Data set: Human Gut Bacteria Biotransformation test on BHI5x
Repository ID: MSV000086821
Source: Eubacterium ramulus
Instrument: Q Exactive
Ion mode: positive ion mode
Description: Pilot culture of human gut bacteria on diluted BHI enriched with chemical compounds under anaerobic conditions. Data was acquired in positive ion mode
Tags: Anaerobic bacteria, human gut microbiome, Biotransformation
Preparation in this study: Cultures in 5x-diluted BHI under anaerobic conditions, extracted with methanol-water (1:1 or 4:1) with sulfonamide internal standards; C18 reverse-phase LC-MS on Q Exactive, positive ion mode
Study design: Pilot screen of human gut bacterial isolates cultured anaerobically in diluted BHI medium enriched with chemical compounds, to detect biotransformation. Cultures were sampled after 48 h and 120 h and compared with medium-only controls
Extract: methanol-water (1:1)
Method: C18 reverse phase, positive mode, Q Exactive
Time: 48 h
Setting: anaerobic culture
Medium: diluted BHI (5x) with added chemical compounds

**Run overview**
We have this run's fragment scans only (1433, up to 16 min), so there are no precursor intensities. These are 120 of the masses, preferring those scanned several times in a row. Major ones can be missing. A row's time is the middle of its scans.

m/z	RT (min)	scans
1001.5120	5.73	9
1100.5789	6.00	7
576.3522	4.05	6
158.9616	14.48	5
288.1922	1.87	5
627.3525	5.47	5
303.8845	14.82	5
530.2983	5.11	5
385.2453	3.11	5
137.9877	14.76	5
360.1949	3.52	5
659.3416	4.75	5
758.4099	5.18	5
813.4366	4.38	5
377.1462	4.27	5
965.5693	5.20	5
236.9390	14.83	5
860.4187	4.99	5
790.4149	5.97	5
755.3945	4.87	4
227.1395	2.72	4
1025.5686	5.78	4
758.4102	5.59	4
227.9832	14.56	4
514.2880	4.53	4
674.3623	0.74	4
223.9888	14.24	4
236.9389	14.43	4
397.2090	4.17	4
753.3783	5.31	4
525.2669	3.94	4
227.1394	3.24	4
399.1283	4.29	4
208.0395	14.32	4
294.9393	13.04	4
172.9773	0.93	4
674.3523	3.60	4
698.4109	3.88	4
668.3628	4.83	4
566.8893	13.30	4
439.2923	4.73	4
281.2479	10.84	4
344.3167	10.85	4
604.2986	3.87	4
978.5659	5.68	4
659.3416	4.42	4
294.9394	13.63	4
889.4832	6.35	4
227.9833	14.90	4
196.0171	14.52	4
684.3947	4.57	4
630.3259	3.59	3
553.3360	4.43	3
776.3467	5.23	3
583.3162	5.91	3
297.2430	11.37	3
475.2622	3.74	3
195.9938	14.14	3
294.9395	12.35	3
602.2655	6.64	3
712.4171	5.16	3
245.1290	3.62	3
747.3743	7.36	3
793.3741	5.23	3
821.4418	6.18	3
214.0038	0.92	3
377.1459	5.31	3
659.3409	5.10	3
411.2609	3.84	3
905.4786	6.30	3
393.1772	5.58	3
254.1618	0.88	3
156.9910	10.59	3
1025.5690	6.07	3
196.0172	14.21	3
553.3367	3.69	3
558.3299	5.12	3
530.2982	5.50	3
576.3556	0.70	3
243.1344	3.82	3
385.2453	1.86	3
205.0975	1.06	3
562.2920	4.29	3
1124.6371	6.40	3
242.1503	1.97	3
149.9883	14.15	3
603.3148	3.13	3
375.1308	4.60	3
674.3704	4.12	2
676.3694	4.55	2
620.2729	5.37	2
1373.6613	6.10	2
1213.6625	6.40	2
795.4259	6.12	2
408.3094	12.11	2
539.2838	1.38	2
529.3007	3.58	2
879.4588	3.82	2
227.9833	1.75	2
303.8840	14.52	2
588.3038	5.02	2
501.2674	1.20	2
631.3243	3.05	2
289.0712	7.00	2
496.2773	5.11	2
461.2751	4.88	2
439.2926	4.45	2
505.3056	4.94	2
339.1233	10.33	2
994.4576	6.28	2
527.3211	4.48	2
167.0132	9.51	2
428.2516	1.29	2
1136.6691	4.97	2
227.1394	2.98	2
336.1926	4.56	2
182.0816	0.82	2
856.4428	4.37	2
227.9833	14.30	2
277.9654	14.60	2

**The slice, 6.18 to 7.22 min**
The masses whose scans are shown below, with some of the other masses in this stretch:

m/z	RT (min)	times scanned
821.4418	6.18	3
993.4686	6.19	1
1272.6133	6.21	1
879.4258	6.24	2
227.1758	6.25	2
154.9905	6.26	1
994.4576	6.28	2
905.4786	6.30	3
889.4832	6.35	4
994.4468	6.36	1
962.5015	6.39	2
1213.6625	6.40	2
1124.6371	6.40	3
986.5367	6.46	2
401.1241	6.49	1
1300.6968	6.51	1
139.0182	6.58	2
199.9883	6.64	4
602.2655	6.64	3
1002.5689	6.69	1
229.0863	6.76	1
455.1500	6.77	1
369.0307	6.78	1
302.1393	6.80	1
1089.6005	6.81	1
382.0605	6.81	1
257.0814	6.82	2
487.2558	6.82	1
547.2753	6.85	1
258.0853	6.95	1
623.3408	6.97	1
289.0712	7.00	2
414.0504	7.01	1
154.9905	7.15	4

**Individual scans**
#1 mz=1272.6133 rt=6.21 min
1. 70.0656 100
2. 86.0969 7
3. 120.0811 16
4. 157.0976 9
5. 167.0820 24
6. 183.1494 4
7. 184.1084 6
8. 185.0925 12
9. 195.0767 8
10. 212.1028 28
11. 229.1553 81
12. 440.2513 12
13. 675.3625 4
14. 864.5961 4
Low-mass fragments fit 167.0820 C8H11N2O2+, 157.0976 C7H13N2O2+, 120.0811 C8H10N+, 86.0969 C5H12N+, 70.0656 C4H8N+. Formula: undetermined. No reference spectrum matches.

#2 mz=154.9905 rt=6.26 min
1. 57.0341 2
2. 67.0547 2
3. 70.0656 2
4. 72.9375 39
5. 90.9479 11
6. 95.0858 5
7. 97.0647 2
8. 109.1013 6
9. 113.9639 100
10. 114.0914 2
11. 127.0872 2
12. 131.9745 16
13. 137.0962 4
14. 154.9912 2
Reads as inorganic or metal-containing ion. (p = 0.80)

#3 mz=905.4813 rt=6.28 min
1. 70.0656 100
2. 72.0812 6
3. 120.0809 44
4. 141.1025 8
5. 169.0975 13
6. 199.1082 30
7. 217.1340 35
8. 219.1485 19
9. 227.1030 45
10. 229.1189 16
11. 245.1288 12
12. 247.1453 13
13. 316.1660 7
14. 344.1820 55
[M+H]+ of C46H64N8O11; probably CC(NC(=O)C(NC(=O)C(N)Cc1ccccc1)C(C)C)C(=O)N1CCCC1C(=O)NC(Cc1ccccc1)C(=O)N1CCCC1C(=O)NC(CCC(=O)O)C(=O)NC(C(=O)O)C(C)C or a near isomer. (p = 0.74). Likely class: Carboxylic acids and derivatives.
Peak formulas, by exact mass: 344.1820: C15H26N3O6+; 316.1660: C17H22N3O3+; 247.1453: C14H19N2O2+; 245.1288: C14H17N2O2+; 229.1189: C10H17N2O4+; 227.1030: C10H15N2O4+; 219.1485: C11H17N5+•; 217.1340: C13H17N2O+; 199.1082: C9H15N2O3+; 169.0975: C8H13N2O2+; 141.1025: C7H13N2O+; 120.0809: C8H10N+; 72.0812: C4H10N+; 70.0656: C4H8N+

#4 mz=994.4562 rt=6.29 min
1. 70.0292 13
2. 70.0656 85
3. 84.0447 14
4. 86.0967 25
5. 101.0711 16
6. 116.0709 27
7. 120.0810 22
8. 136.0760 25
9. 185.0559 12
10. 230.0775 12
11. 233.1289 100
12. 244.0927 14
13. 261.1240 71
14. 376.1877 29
Low-mass fragments fit 136.0760 C8H10NO+, 120.0810 C8H10N+, 116.0709 C5H10NO2+, 101.0711 C4H9N2O+, 86.0967 C5H12N+, 84.0447 C4H6NO+, 70.0656 C4H8N+, 70.0292 C3H4NO+. Formula: undetermined. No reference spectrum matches.

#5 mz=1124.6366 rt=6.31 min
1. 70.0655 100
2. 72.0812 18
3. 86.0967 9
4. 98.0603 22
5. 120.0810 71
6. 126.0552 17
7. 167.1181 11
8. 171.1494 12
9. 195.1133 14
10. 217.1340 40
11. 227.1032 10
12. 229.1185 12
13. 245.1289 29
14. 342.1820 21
Low-mass fragments fit 171.1494 C9H19N2O+, 167.1181 C9H15N2O+, 126.0552 C6H8NO2+, 120.0810 C8H10N+, 98.0603 C5H8NO+, 86.0967 C5H12N+, 72.0812 C4H10N+, 70.0655 C4H8N+. Formula: undetermined. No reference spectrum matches.

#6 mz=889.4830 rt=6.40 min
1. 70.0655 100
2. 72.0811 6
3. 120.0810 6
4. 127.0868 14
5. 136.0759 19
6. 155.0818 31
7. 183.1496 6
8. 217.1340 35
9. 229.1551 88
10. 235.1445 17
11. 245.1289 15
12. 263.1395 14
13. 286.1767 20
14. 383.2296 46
[M+H]+ of C46H64N8O10; a weak lead is CCC(C)C(NC(=O)C1CCCN1C(=O)CNC(=O)C1CCCN1C(=O)C(Cc1ccccc1)NC(=O)C1CCCN1C(=O)C(Cc1ccc(O)cc1)NC(=O)C(N)C(C)C)C(=O)O or something close to it. (p = 0.52). Likely class: Carboxylic acids and derivatives.
Chance of each structure for C46H64N8O10 [M+H]+: 23% CCC(C)C(NC(=O)C1CCCN1C(=O)CNC(=O)C1CCCN1C(=O)C(Cc1ccccc1)NC(=O)C1CCCN1C(=O)C(Cc1ccc(O)cc1)NC(=O)C(N)C(C)C)C(=O)O; 3% CCC(C)C(NC(=O)C1CCCN1C(=O)CNC(=O)C1CCCN1C(=O)C(Cc1ccccc1)NC(=O)C1CCCN1C(=O)C(NC(=O)C(N)Cc1ccc(O)cc1)C(C)C)C(=O)O (in silico); 74% something else
Peak formulas, by exact mass: 286.1767: C13H24N3O4+; 263.1395: C14H19N2O3+; 245.1289: C14H17N2O2+; 235.1445: C13H19N2O2+; 229.1551: C11H21N2O3+; 217.1340: C13H17N2O+; 183.1496: C10H19N2O+; 155.0818: C7H11N2O2+; 136.0759: C8H10NO+; 127.0868: C6H11N2O+; 120.0810: C8H10N+; 72.0811: C4H10N+; 70.0655: C4H8N+

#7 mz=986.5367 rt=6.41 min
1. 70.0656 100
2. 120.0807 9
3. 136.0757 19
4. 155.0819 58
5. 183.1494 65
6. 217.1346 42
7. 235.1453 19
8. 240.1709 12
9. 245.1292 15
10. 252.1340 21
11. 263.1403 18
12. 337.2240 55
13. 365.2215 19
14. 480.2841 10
[M+H]+ of C51H71N9O11; a weak lead is CCC(C)C(NC(=O)C1CCCN1C(=O)CNC(=O)C1CCCN1C(=O)C(Cc1ccccc1)NC(=O)C1CCCN1C(=O)C(Cc1ccc(O)cc1)NC(=O)C(N)C(C)C)C(=O)N1CCCC1C(=O)O or something close to it. (p = 0.52).
Chance of each structure for C51H71N9O11 [M+H]+: 35% CCC(C)C(NC(=O)C1CCCN1C(=O)CNC(=O)C1CCCN1C(=O)C(Cc1ccccc1)NC(=O)C1CCCN1C(=O)C(Cc1ccc(O)cc1)NC(=O)C(N)C(C)C)C(=O)N1CCCC1C(=O)O; 65% something else
Peak formulas, by exact mass: 337.2240: C17H29N4O3+; 263.1403: C14H19N2O3+; 252.1340: C12H18N3O3+; 245.1292: C14H17N2O2+; 240.1709: C12H22N3O2+; 235.1453: C13H19N2O2+; 217.1346: C13H17N2O+; 183.1494: C10H19N2O+; 155.0819: C7H11N2O2+; 136.0757: C8H10NO+; 120.0807: C8H10N+; 70.0656: C4H8N+

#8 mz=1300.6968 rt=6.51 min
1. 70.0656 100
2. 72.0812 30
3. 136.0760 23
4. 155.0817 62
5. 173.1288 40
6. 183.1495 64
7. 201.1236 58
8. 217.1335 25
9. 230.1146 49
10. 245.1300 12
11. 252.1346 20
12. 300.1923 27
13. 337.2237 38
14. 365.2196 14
Ion formula probably C64H94N13O16+. (p = 0.59).
Peak formulas, by exact mass: 300.1923: C14H26N3O4+; 252.1346: C12H18N3O3+; 217.1335: C13H17N2O+; 201.1236: C9H17N2O3+; 183.1495: C10H19N2O+; 173.1288: C8H17N2O2+; 155.0817: C7H11N2O2+; 136.0760: C8H10NO+; 72.0812: C4H10N+; 70.0656: C4H8N+

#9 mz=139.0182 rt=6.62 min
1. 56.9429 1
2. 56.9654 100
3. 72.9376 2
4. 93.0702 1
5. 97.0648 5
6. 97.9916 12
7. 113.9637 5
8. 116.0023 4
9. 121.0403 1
Probably not a sample metabolite as such: calcium adduct ion, CaC4H7N2O+. (p = 0.92)

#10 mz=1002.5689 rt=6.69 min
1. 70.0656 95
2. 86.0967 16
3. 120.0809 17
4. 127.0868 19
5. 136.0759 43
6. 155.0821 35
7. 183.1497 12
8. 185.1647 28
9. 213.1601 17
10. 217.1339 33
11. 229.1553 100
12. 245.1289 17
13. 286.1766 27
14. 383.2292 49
Ion C52H76N9O11+, likely [M+H]+ of C52H75N9O11; structure open. (p = 0.78).
Peak formulas, by exact mass: 286.1766: C13H24N3O4+; 245.1289: C14H17N2O2+; 229.1553: C11H21N2O3+; 217.1339: C13H17N2O+; 213.1601: C11H21N2O2+; 185.1647: C10H21N2O+; 183.1497: C10H19N2O+; 155.0821: C7H11N2O2+; 136.0759: C8H10NO+; 127.0868: C6H11N2O+; 120.0809: C8H10N+; 86.0967: C5H12N+; 70.0656: C4H8N+

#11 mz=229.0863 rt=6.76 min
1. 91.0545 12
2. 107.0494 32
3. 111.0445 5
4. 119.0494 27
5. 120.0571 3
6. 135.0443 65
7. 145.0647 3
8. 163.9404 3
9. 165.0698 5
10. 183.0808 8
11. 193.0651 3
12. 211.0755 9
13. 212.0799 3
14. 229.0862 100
Likely O=C1C=C(C=Cc2ccc(O)cc2)C=C(O)C1 (C14H12O3, [M+H]+). (p = 0.75). Likely class: Stilbenes.
Chance of each structure for C14H12O3 [M+H]+: 75% O=C1C=C(C=Cc2ccc(O)cc2)C=C(O)C1; 25% something else
Peak formulas, by exact mass: 229.0862: C14H13O3+ (precursor); 211.0755: C14H11O2+; 193.0651: C14H9O+; 183.0808: C13H11O+; 165.0698: C13H9+; 145.0647: C10H9O+; 135.0443: C8H7O2+; 119.0494: C8H7O+; 111.0445: C6H7O2+; 107.0494: C7H7O+; 91.0545: C7H7+ benzyl/tropylium

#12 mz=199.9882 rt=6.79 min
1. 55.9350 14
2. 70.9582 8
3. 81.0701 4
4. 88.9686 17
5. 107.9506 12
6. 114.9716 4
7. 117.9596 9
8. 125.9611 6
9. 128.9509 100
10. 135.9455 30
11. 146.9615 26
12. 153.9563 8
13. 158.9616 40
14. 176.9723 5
Reads as inorganic or metal-containing ion. (p = 0.80)

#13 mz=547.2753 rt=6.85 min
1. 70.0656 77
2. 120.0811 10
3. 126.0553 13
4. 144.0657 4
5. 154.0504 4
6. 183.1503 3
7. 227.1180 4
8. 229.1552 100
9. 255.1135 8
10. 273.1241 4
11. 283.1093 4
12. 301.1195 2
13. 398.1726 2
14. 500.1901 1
Low-mass fragments fit 126.0553 C6H8NO2+, 120.0811 C8H10N+, 70.0656 C4H8N+. Formula: undetermined. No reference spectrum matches.

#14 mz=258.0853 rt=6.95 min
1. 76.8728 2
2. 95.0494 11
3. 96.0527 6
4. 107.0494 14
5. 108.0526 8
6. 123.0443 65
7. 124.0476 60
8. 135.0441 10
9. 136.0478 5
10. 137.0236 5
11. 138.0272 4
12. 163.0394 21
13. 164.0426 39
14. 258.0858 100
Low-mass fragments fit 123.0443 C7H7O2+, 107.0494 C7H7O+, 95.0494 C6H7O+. Formula: undetermined. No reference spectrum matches.

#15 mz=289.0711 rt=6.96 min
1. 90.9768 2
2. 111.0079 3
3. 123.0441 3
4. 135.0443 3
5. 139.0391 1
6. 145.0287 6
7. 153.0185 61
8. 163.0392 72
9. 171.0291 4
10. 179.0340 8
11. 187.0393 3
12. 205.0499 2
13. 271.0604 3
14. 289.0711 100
[M+H]+ of C15H12O6; probably Eriodictyol, O=C1CC(c2ccc(O)c(O)c2)Oc2cc(O)cc(O)c21 or a near isomer. (p = 0.89). Likely class: Linear 1,3-diarylpropanoids.
Chance of each structure for C15H12O6 [M+H]+: 47% Eriodictyol, O=C1CC(c2ccc(O)c(O)c2)Oc2cc(O)cc(O)c21; 22% 2',3,4,4',6'-pentahydroxychalcone, O=C(C=Cc1ccc(O)c(O)c1)c1c(O)cc(O)cc1O; 31% something else
Peak formulas, by exact mass: 289.0711: C15H13O6+ (precursor); 271.0604: C15H11O5+; 187.0393: C11H7O3+; 179.0340: C9H7O4+; 171.0291: C7H7O5+; 163.0392: C9H7O3+; 153.0185: C7H5O4+; 145.0287: C9H5O2+; 135.0443: C8H7O2+

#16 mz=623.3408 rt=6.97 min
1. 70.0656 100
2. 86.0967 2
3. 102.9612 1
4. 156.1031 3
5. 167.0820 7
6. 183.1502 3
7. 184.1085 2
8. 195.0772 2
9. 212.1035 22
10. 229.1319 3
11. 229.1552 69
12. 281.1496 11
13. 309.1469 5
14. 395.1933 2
Ion formula probably C29H47N6O9+. (p = 0.81).
Peak formulas, by exact mass: 309.1469: C16H17N6O+; 281.1496: C14H21N2O4+; 229.1552: C11H21N2O3+; 212.1035: C9H14N3O3+; 167.0820: C8H11N2O2+; 70.0656: C4H8N+

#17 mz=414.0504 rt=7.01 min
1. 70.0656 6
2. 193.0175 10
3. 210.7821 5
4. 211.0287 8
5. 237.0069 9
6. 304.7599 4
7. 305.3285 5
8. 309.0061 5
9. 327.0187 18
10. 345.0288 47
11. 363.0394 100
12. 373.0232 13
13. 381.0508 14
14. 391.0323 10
Low-mass fragments fit 70.0656 C4H8N+. Formula candidates: C16H16NO10S+ 0.25. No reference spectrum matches.

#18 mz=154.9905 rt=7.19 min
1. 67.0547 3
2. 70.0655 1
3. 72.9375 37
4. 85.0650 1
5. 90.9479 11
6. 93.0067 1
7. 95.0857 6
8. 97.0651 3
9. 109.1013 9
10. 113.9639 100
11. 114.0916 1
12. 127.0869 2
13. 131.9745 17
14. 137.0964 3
Reads as inorganic or metal-containing ion. (p = 0.80)

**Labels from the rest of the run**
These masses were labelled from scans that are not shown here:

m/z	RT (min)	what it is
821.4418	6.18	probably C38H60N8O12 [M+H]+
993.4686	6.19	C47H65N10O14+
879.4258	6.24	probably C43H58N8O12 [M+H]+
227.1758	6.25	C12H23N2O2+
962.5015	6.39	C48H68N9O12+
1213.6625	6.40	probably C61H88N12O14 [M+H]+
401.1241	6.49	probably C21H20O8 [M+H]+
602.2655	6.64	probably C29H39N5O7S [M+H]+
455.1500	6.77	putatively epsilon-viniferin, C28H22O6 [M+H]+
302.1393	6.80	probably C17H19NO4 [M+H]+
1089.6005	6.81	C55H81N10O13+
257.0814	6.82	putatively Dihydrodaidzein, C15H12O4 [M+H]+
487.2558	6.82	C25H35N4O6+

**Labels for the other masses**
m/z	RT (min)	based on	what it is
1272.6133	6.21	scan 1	unknown
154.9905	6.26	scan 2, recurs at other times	probably an inorganic or metal-containing ion (perhaps background, or a peak's tail)
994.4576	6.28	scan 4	unknown
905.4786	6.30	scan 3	likely CC(NC(=O)C(NC(=O)C(N)Cc1ccccc1)C(C)C)C(=O)N1CCCC1C(=O)NC(Cc1ccccc1)C(=O)N1CCCC1C(=O)NC(CCC(=O)O)C(=O)NC(C(=O)O)C(C)C or an isomer, C46H64N8O11 [M+H]+
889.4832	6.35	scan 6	tentatively CCC(C)C(NC(=O)C1CCCN1C(=O)CNC(=O)C1CCCN1C(=O)C(Cc1ccccc1)NC(=O)C1CCCN1C(=O)C(Cc1ccc(O)cc1)NC(=O)C(N)C(C)C)C(=O)O or an isomer, C46H64N8O10 [M+H]+
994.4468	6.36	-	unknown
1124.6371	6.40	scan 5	unknown
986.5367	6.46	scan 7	tentatively CCC(C)C(NC(=O)C1CCCN1C(=O)CNC(=O)C1CCCN1C(=O)C(Cc1ccccc1)NC(=O)C1CCCN1C(=O)C(Cc1ccc(O)cc1)NC(=O)C(N)C(C)C)C(=O)N1CCCC1C(=O)O or an isomer, C51H71N9O11 [M+H]+
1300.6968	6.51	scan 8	tentatively C64H94N13O16+
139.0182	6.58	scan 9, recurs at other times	probably a calcium adduct ion (perhaps background, or a peak's tail)
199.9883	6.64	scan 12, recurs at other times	probably an inorganic or metal-containing ion (perhaps background, or a peak's tail)
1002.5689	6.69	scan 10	probably C52H75N9O11 [M+H]+
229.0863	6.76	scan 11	likely O=C1C=C(C=Cc2ccc(O)cc2)C=C(O)C1, C14H12O3 [M+H]+
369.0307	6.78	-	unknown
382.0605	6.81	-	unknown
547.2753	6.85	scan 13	unknown
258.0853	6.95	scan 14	unknown
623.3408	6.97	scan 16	tentatively C29H47N6O9+
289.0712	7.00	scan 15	likely Eriodictyol or an isomer, C15H12O6 [M+H]+
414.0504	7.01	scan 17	unknown
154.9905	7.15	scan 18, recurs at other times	probably an inorganic or metal-containing ion (perhaps background, or a peak's tail)